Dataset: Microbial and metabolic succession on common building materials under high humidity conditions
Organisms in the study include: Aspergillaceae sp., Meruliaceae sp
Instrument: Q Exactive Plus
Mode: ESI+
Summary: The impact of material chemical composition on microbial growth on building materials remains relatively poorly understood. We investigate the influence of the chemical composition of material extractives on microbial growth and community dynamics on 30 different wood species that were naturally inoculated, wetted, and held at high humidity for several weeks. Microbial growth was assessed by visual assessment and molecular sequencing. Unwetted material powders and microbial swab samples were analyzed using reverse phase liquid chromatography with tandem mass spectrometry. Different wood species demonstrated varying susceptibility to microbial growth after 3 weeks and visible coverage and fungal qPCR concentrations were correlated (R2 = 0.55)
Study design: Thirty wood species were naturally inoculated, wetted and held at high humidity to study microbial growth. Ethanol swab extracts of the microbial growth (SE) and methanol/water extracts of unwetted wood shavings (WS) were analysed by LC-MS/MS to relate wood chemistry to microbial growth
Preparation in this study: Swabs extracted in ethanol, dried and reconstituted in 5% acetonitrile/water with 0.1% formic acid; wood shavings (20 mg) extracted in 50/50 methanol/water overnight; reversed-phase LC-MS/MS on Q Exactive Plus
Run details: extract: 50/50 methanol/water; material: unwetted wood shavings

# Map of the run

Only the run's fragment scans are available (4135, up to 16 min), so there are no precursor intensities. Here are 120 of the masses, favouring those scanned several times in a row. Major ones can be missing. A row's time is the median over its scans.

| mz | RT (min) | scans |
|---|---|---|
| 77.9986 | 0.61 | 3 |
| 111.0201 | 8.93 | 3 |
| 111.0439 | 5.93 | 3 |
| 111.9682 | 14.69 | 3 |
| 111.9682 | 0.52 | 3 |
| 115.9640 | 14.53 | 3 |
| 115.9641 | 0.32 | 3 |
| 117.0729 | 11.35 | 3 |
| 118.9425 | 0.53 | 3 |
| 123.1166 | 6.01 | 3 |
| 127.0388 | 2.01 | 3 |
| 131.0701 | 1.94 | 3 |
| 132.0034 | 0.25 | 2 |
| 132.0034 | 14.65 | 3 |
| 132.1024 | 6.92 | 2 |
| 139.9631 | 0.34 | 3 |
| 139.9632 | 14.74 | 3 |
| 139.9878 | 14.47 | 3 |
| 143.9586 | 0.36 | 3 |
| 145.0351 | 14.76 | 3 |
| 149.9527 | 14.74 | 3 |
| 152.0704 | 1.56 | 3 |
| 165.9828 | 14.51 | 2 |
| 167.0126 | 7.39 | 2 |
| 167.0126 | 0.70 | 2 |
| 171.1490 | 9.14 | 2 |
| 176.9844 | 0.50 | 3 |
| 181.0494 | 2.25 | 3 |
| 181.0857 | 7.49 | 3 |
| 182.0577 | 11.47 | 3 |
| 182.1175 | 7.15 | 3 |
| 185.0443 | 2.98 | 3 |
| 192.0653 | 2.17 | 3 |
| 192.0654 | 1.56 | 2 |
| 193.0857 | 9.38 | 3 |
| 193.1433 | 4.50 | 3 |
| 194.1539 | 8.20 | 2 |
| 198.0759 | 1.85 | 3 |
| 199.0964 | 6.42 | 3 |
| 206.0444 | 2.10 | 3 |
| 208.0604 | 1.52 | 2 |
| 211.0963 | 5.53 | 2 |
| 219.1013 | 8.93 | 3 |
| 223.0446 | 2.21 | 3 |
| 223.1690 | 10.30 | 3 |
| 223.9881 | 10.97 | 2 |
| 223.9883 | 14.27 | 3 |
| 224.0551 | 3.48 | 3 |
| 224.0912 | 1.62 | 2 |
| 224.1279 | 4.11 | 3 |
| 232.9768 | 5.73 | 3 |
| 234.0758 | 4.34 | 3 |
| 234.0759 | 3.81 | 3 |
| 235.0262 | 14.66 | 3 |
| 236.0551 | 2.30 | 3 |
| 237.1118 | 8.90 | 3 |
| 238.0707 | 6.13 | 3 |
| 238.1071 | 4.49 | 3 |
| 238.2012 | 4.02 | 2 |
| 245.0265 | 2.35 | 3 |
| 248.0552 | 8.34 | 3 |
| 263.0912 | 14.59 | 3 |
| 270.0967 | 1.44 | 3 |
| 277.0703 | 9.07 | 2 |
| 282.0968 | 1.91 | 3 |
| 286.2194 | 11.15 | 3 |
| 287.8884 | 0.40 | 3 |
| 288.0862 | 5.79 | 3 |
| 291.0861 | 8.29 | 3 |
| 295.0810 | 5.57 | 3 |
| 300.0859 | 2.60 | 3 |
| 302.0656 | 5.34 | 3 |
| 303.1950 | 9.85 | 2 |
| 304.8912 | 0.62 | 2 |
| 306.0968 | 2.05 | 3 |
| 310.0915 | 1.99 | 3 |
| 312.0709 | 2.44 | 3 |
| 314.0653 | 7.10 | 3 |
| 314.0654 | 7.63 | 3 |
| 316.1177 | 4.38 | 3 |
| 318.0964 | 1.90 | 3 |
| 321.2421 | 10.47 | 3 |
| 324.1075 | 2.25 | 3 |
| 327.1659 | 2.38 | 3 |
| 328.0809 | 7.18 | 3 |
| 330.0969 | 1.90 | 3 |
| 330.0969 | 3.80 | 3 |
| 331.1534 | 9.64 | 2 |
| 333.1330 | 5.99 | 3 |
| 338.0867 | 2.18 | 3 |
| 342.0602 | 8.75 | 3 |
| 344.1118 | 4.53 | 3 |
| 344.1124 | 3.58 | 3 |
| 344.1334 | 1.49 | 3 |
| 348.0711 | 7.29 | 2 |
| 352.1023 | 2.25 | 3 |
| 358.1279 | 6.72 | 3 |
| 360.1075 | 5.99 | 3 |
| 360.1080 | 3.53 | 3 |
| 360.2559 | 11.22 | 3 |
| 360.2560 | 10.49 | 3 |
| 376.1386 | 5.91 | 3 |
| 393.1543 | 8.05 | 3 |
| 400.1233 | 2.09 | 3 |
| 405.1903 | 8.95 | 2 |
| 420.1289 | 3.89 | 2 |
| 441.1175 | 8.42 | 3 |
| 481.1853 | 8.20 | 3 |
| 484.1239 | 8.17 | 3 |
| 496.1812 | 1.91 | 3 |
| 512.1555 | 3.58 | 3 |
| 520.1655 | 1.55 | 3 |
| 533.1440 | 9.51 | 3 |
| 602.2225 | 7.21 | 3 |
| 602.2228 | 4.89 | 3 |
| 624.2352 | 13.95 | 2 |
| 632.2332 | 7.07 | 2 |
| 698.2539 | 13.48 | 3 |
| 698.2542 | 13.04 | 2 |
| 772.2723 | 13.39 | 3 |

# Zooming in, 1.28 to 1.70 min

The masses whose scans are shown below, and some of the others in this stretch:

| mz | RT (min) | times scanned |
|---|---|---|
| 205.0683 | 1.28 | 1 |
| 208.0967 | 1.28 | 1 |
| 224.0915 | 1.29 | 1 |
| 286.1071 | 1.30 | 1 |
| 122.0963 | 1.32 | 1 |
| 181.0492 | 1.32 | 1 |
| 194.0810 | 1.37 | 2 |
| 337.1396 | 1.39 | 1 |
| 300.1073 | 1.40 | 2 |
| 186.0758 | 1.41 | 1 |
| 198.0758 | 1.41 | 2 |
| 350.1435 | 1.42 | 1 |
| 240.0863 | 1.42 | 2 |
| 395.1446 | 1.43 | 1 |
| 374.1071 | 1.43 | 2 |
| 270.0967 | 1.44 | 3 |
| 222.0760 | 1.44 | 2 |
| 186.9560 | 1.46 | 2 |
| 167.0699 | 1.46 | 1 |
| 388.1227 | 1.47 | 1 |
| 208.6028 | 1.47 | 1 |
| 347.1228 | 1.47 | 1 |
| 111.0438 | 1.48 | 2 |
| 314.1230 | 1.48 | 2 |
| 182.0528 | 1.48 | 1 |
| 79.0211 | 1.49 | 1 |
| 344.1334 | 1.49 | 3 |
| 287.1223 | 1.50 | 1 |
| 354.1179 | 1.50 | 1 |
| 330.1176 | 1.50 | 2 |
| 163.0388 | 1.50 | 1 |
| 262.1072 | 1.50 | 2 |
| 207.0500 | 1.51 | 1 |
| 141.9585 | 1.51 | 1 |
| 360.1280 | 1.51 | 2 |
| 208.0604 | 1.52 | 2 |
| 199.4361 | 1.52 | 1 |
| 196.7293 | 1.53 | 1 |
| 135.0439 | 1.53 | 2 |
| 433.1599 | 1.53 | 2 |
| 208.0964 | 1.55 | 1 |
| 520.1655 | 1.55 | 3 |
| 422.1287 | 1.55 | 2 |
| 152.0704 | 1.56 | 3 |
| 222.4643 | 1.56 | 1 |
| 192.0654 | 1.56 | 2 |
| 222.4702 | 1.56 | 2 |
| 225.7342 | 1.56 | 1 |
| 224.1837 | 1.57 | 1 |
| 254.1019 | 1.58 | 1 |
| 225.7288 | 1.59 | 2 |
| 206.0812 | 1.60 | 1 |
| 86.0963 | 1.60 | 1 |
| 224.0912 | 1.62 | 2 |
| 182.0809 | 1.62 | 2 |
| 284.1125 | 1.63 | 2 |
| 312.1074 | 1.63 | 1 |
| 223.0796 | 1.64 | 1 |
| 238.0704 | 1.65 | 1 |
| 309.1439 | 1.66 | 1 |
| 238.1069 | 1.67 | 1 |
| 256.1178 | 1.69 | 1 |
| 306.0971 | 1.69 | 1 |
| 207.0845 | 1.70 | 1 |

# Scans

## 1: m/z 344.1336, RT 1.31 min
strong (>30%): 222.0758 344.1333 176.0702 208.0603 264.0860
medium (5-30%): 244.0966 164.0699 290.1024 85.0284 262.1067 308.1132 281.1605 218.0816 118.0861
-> C15H22NO8+; most likely C15H21NO8 as [M+H]+. No structure assigned.
Peak formulas, by exact mass: 85.0284 = C4H5O2+; 118.0861 = C5H12NO2+; 164.0699 = C9H10NO2+; 176.0702 = C10H10NO2+; 208.0603 = C10H10NO4+; 218.0816 = C12H12NO3+; 222.0758 = C11H12NO4+; 244.0966 = C14H14NO3+; 262.1067 = C14H16NO4+; 264.0860 = C13H14NO5+; 290.1024 = C15H16NO5+ loss of 3 H2O; 308.1132 = C15H18NO6+ loss of 2 H2O; 344.1333 = C15H22NO8+ precursor

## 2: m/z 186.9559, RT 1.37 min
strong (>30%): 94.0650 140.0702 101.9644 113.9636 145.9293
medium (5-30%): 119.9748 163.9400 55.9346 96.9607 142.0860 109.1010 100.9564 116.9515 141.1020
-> Reads as inorganic or metal-containing ion. This scan alone may not settle the call.

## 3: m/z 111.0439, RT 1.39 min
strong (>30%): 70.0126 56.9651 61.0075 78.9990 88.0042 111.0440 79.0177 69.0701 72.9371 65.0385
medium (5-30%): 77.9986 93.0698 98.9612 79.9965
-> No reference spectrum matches. No confident formula. Neutral losses: CH4O to 79.0177, CH2O2 to 65.0385. Low-mass fragments fit 79.0177 C5H3O+, 65.0385 C5H5+.

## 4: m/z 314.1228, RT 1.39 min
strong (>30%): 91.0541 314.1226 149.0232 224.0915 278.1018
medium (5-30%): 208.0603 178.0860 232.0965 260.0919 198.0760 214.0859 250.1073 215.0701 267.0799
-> Composition C14H20NO7+; not identified further.
Peak formulas, by exact mass: 91.0541 = C7H7+; 149.0232 = C8H5O3+; 178.0860 = C10H12NO2+; 198.0760 = C9H12NO4+; 208.0603 = C10H10NO4+; 214.0859 = C13H12NO2+; 215.0701 = C13H11O3+; 224.0915 = C11H14NO4+ loss of C3H6O3; 232.0965 = C13H14NO3+; 250.1073 = C13H16NO4+ loss of CH2O2 + H2O; 260.0919 = C14H14NO4+ loss of 3 H2O; 278.1018 = C14H16NO5+ loss of 2 H2O; 314.1226 = C14H20NO7+ precursor

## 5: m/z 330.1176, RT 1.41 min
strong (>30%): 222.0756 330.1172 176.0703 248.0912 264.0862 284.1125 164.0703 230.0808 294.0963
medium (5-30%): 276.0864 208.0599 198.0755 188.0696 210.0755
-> Composition C14H20NO8+; not identified further.
Peak formulas, by exact mass: 164.0703 = C9H10NO2+; 176.0703 = C10H10NO2+; 188.0696 = C11H10NO2+; 198.0755 = C9H12NO4+; 208.0599 = C10H10NO4+; 210.0755 = C10H12NO4+; 222.0756 = C11H12NO4+; 230.0808 = C13H12NO3+; 248.0912 = C13H14NO4+; 264.0862 = C13H14NO5+; 276.0864 = C14H14NO5+ loss of 3 H2O; 284.1125 = C13H18NO6+ loss of CH2O2; 294.0963 = C14H16NO6+ loss of 2 H2O; 330.1172 = C14H20NO8+ precursor

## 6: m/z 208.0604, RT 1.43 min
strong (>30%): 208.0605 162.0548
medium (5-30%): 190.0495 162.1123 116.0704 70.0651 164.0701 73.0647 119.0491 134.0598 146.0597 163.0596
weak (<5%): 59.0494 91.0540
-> Composition C10H10NO4+; not identified further.
Peak formulas, by exact mass: 91.0540 = C7H7+; 119.0491 = C8H7O+ loss of C2H3NO3; 134.0598 = C8H8NO+ loss of C2H2O3; 146.0597 = C9H8NO+ loss of CH2O3; 162.0548 = C9H8NO2+ loss of CH2O2; 164.0701 = C9H10NO2+ loss of CO2; 190.0495 = C10H8NO3+ loss of H2O; 208.0605 = C10H10NO4+ precursor

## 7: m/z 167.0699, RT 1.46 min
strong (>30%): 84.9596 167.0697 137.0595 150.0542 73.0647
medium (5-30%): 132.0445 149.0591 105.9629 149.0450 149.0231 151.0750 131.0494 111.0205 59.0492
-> Composition C9H11O3+; not identified further.

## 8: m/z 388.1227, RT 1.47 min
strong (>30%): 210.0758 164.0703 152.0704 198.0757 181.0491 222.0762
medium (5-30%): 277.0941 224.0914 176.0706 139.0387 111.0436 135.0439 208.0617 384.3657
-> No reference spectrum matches. Ranked ion formulas (unconfirmed): C16H22NO10+ 0.79. Top candidate: [M+NH4]+ of C16H18O10. Assuming C16H22NO10+: assigned product ions: 224.0914 C11H14NO4+, 222.0762 C11H12NO4+, 210.0758 C10H12NO4+, 198.0757 C9H12NO4+, 181.0491 C9H9O4+, 176.0706 C10H10NO2+, 164.0703 C9H10NO2+, 152.0704 C8H10NO2+, 139.0387 C7H7O3+, 135.0439 C8H7O2+, 111.0436 C6H7O2+.

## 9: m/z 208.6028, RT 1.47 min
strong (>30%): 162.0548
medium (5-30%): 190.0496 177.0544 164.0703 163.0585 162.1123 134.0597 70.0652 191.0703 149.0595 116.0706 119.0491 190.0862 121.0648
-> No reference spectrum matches. No confident formula.

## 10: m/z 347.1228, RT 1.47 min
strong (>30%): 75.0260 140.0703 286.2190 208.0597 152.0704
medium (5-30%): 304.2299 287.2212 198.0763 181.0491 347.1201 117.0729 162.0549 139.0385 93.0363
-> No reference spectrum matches. No confident formula. Low-mass fragments fit 152.0704 C8H10NO2+, 140.0703 C7H10NO2+.

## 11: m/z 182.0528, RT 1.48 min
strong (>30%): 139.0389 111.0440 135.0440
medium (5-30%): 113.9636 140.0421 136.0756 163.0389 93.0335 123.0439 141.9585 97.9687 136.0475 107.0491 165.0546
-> Tentative composition C9H9O4+. What was isolated is the M+1 isotope of that ion.

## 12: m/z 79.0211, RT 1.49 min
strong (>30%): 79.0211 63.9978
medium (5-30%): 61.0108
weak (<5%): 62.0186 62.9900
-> Best structure, with high confidence: Dimethyl sulfoxide, C[S+](C)[O-] (C2H6OS, [M+H]+).
Candidates for C2H6OS [M+H]+, with the chance of each: 0.90 Dimethyl sulfoxide, C[S+](C)[O-]; 0.10 none of these
Peak formulas, by exact mass: 61.0108 = C2H5S+ loss of H2O; 79.0211 = C2H7OS+ precursor

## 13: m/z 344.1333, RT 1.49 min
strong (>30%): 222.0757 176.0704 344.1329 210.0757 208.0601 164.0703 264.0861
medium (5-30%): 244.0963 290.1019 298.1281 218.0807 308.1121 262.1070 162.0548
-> Composition C15H22NO8+; not identified further.
Peak formulas, by exact mass: 162.0548 = C9H8NO2+; 164.0703 = C9H10NO2+; 176.0704 = C10H10NO2+; 208.0601 = C10H10NO4+; 210.0757 = C10H12NO4+; 218.0807 = C12H12NO3+; 222.0757 = C11H12NO4+; 244.0963 = C14H14NO3+; 262.1070 = C14H16NO4+; 264.0861 = C13H14NO5+; 290.1019 = C15H16NO5+ loss of 3 H2O; 298.1281 = C14H20NO6+ loss of CH2O2; 308.1121 = C15H18NO6+ loss of 2 H2O; 344.1329 = C15H22NO8+ precursor

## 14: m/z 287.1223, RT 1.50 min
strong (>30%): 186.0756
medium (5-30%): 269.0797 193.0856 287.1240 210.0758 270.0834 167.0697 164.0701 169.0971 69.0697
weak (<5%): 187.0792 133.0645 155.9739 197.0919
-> Tentative composition C12H19N2O6+. This scan alone may not settle the call.
Candidates, with the chance of each: 0.07 O=C(O)C1CCN1CCC(C(=O)O)N1CCC1C(=O)O as [M+H]+ (in silico); 0.07 Deoxymugineic acid (DMA), O=C(O)C(O)CCNC(CCN1CCC1C(=O)O)C(=O)O as [M+H-H2O]+; 0.86 none of these
Peak formulas, by exact mass: 69.0697 = C5H9+; 133.0645 = C9H9O+; 164.0701 = C9H10NO2+; 167.0697 = C9H11O3+; 169.0971 = C8H13N2O2+; 186.0756 = C8H12NO4+; 193.0856 = C11H13O3+ loss of CH6N2O3; 210.0758 = C10H12NO4+ loss of C2H7NO2; 287.1240 = C12H19N2O6+ precursor

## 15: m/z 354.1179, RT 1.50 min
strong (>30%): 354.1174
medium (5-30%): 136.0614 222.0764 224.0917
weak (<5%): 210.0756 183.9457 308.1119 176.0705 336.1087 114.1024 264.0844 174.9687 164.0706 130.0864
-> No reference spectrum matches. No confident formula. Neutral losses: CH2O2 to 308.1119, C5H8O4 to 222.0764. Low-mass fragments fit 130.0864 C6H12NO2+, 114.1024 C5H12N3+.

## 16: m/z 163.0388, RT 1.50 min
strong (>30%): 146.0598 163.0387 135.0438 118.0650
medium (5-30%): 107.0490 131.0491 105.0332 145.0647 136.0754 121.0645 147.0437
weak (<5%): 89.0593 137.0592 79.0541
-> Tentative composition C9H7O3+. May be an in-source fragment.

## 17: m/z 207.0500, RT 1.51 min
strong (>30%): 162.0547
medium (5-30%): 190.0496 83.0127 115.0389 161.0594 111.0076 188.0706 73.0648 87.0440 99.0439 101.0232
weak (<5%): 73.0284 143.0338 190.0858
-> C7H11O7+; most likely C7H10O7 as [M+H]+. No structure assigned. Much of the strong signal is not assigned to this ion.

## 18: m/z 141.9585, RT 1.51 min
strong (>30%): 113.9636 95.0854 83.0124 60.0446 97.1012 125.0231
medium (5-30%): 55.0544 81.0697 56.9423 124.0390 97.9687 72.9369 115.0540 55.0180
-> Reads as iron adduct ion (FeC3H4NO2+).

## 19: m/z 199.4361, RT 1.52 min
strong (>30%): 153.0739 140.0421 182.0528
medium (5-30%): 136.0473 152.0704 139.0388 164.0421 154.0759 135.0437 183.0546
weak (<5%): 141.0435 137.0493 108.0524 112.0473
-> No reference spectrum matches. No confident formula.

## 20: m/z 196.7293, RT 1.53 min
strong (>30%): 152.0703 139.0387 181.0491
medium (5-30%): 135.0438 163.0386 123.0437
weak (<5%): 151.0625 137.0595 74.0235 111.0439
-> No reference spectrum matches. No confident formula.

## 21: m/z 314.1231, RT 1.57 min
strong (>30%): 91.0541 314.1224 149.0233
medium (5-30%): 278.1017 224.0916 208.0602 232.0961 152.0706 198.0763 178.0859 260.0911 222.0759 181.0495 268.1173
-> Composition C14H20NO7+; not identified further.
Peak formulas, by exact mass: 91.0541 = C7H7+; 149.0233 = C8H5O3+; 152.0706 = C8H10NO2+; 178.0859 = C10H12NO2+; 181.0495 = C9H9O4+; 198.0763 = C9H12NO4+; 208.0602 = C10H10NO4+; 222.0759 = C11H12NO4+ loss of C3H8O3; 224.0916 = C11H14NO4+ loss of C3H6O3; 232.0961 = C13H14NO3+; 260.0911 = C14H14NO4+ loss of 3 H2O; 268.1173 = C13H18NO5+ loss of CH2O2; 278.1017 = C14H16NO5+ loss of 2 H2O; 314.1224 = C14H20NO7+ precursor

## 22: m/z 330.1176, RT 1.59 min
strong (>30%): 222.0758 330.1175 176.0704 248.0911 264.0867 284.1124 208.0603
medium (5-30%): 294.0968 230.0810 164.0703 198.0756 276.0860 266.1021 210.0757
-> C14H20NO8+; most likely C14H19NO8 as [M+H]+. No structure assigned.
Peak formulas, by exact mass: 164.0703 = C9H10NO2+; 176.0704 = C10H10NO2+; 198.0756 = C9H12NO4+; 208.0603 = C10H10NO4+; 210.0757 = C10H12NO4+; 222.0758 = C11H12NO4+; 230.0810 = C13H12NO3+; 248.0911 = C13H14NO4+; 264.0867 = C13H14NO5+; 266.1021 = C13H16NO5+ loss of CH2O2 + H2O; 276.0860 = C14H14NO5+ loss of 3 H2O; 284.1124 = C13H18NO6+ loss of CH2O2; 294.0968 = C14H16NO6+ loss of 2 H2O; 330.1175 = C14H20NO8+ precursor

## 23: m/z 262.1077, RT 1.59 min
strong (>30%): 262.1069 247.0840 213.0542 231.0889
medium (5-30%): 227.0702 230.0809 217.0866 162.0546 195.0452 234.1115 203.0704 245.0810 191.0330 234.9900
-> Tentative composition C14H16NO4+.
Peak formulas, by exact mass: 162.0546 = C9H8NO2+; 191.0330 = C10H7O4+ loss of C4H9N; 203.0704 = C12H11O3+ loss of C2H5NO; 213.0542 = C13H9O3+; 217.0866 = C13H13O3+ loss of CH3NO; 227.0702 = C14H11O3+ loss of H2O + NH3; 230.0809 = C13H12NO3+ loss of CH4O; 231.0889 = C13H13NO3+•; 234.1115 = C13H16NO3+ loss of CO; 245.0810 = C14H13O4+ loss of NH3; 247.0840 = C13H13NO4+•; 262.1069 = C14H16NO4+ precursor

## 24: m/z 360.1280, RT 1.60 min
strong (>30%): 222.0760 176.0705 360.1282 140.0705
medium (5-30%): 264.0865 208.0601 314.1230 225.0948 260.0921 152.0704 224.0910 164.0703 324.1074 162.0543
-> C15H22NO9+; most likely C15H21NO9 as [M+H]+. No structure assigned.
Peak formulas, by exact mass: 140.0705 = C7H10NO2+; 152.0704 = C8H10NO2+; 162.0543 = C9H8NO2+; 164.0703 = C9H10NO2+; 176.0705 = C10H10NO2+; 208.0601 = C10H10NO4+; 222.0760 = C11H12NO4+; 224.0910 = C11H14NO4+; 260.0921 = C14H14NO4+; 264.0865 = C13H14NO5+; 314.1230 = C14H20NO7+ loss of CH2O2; 324.1074 = C15H18NO7+ loss of 2 H2O; 360.1282 = C15H22NO9+ precursor

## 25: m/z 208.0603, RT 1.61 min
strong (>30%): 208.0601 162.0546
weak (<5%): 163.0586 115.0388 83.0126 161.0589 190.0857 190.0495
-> Composition C10H10NO4+; not identified further.
Peak formulas, by exact mass: 162.0546 = C9H8NO2+ loss of CH2O2; 208.0601 = C10H10NO4+ precursor

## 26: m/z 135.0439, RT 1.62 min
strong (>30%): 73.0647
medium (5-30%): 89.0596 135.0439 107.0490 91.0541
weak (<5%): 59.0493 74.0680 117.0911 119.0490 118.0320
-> Composition C8H7O2+; not identified further. Another ion of the same compound would help confirm this. Much of the strong signal is not assigned to this ion.

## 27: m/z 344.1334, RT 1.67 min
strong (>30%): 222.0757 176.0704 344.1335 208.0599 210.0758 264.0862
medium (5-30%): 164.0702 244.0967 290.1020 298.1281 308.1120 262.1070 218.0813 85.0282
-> Composition C15H22NO8+; not identified further.
Peak formulas, by exact mass: 85.0282 = C4H5O2+; 164.0702 = C9H10NO2+; 176.0704 = C10H10NO2+; 208.0599 = C10H10NO4+; 210.0758 = C10H12NO4+; 218.0813 = C12H12NO3+; 222.0757 = C11H12NO4+; 244.0967 = C14H14NO3+; 262.1070 = C14H16NO4+; 264.0862 = C13H14NO5+; 290.1020 = C15H16NO5+ loss of 3 H2O; 298.1281 = C14H20NO6+ loss of CH2O2; 308.1120 = C15H18NO6+ loss of 2 H2O; 344.1335 = C15H22NO8+ precursor

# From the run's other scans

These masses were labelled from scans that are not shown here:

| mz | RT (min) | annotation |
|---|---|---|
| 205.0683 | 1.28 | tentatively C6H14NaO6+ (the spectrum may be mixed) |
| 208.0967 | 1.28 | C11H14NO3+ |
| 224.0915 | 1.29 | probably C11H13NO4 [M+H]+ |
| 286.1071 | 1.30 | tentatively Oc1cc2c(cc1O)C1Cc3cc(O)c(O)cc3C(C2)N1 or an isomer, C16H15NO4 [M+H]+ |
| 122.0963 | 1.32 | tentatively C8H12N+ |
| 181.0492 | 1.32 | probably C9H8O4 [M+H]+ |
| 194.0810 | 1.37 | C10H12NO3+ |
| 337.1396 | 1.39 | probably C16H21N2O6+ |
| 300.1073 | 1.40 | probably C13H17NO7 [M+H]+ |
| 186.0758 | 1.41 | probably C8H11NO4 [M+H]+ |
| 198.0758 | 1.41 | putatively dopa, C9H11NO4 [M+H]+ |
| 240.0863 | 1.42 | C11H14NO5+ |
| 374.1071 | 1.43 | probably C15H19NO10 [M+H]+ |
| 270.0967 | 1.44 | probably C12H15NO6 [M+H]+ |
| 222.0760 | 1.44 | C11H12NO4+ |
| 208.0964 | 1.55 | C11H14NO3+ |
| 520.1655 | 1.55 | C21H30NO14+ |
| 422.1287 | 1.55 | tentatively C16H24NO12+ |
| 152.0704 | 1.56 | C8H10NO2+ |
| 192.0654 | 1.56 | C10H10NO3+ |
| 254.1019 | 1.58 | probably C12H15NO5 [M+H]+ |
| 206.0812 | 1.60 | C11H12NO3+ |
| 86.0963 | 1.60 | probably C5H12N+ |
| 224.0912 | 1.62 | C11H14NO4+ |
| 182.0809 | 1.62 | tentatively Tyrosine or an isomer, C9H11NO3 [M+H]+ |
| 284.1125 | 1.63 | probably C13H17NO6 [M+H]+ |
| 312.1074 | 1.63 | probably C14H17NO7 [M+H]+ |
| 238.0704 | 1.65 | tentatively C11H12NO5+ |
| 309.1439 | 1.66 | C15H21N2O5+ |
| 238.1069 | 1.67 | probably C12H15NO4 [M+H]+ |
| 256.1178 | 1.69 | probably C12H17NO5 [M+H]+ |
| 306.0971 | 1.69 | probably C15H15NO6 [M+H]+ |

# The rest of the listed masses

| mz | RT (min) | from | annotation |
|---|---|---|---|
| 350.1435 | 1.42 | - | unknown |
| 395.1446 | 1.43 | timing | probably [2M+H]+ of the molecule that gives 198.0758 (putatively dopa) |
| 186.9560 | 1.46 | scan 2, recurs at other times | probably an inorganic or metal-containing ion (perhaps background, or a peak's tail) |
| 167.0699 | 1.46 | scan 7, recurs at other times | probably C9H11O3+ (perhaps background, or a peak's tail) |
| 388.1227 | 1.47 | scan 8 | unknown |
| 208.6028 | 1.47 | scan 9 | unknown |
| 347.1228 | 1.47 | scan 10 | unknown |
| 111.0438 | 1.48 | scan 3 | unknown |
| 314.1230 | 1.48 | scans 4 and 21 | C14H20NO7+ |
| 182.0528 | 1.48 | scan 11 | perhaps an isotope peak of C9H9O4+ |
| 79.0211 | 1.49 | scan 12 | Dimethyl sulfoxide, C2H6OS [M+H]+, usually a lab contaminant |
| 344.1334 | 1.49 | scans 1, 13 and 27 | probably C15H21NO8 [M+H]+ |
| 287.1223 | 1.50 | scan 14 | tentatively C12H19N2O6+ |
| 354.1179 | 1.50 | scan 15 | unknown |
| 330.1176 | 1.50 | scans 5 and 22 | probably C14H19NO8 [M+H]+ |
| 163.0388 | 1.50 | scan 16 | tentatively C9H7O3+ |
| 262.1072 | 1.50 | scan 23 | tentatively C14H16NO4+ |
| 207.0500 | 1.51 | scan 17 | probably C7H10O7 [M+H]+ (the spectrum may be mixed) |
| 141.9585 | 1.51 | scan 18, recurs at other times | probably an iron adduct ion (perhaps background, or a peak's tail) |
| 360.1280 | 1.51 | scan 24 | probably C15H21NO9 [M+H]+ |
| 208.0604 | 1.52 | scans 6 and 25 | C10H10NO4+ |
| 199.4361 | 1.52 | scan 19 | unknown |
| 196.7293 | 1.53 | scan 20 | unknown |
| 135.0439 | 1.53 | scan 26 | probably C8H7O2+ (the spectrum may be mixed) |
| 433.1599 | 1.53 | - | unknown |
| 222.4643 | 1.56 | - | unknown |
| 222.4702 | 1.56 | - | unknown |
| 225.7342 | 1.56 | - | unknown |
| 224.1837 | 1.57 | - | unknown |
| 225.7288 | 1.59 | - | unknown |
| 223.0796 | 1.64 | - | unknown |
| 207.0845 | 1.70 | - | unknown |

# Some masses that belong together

- At 1.41 min, 2 masses probably come from one molecule, putatively dopa (C9H11NO4): 198.0758 [M+H]+ and 395.1446 [2M+H]+.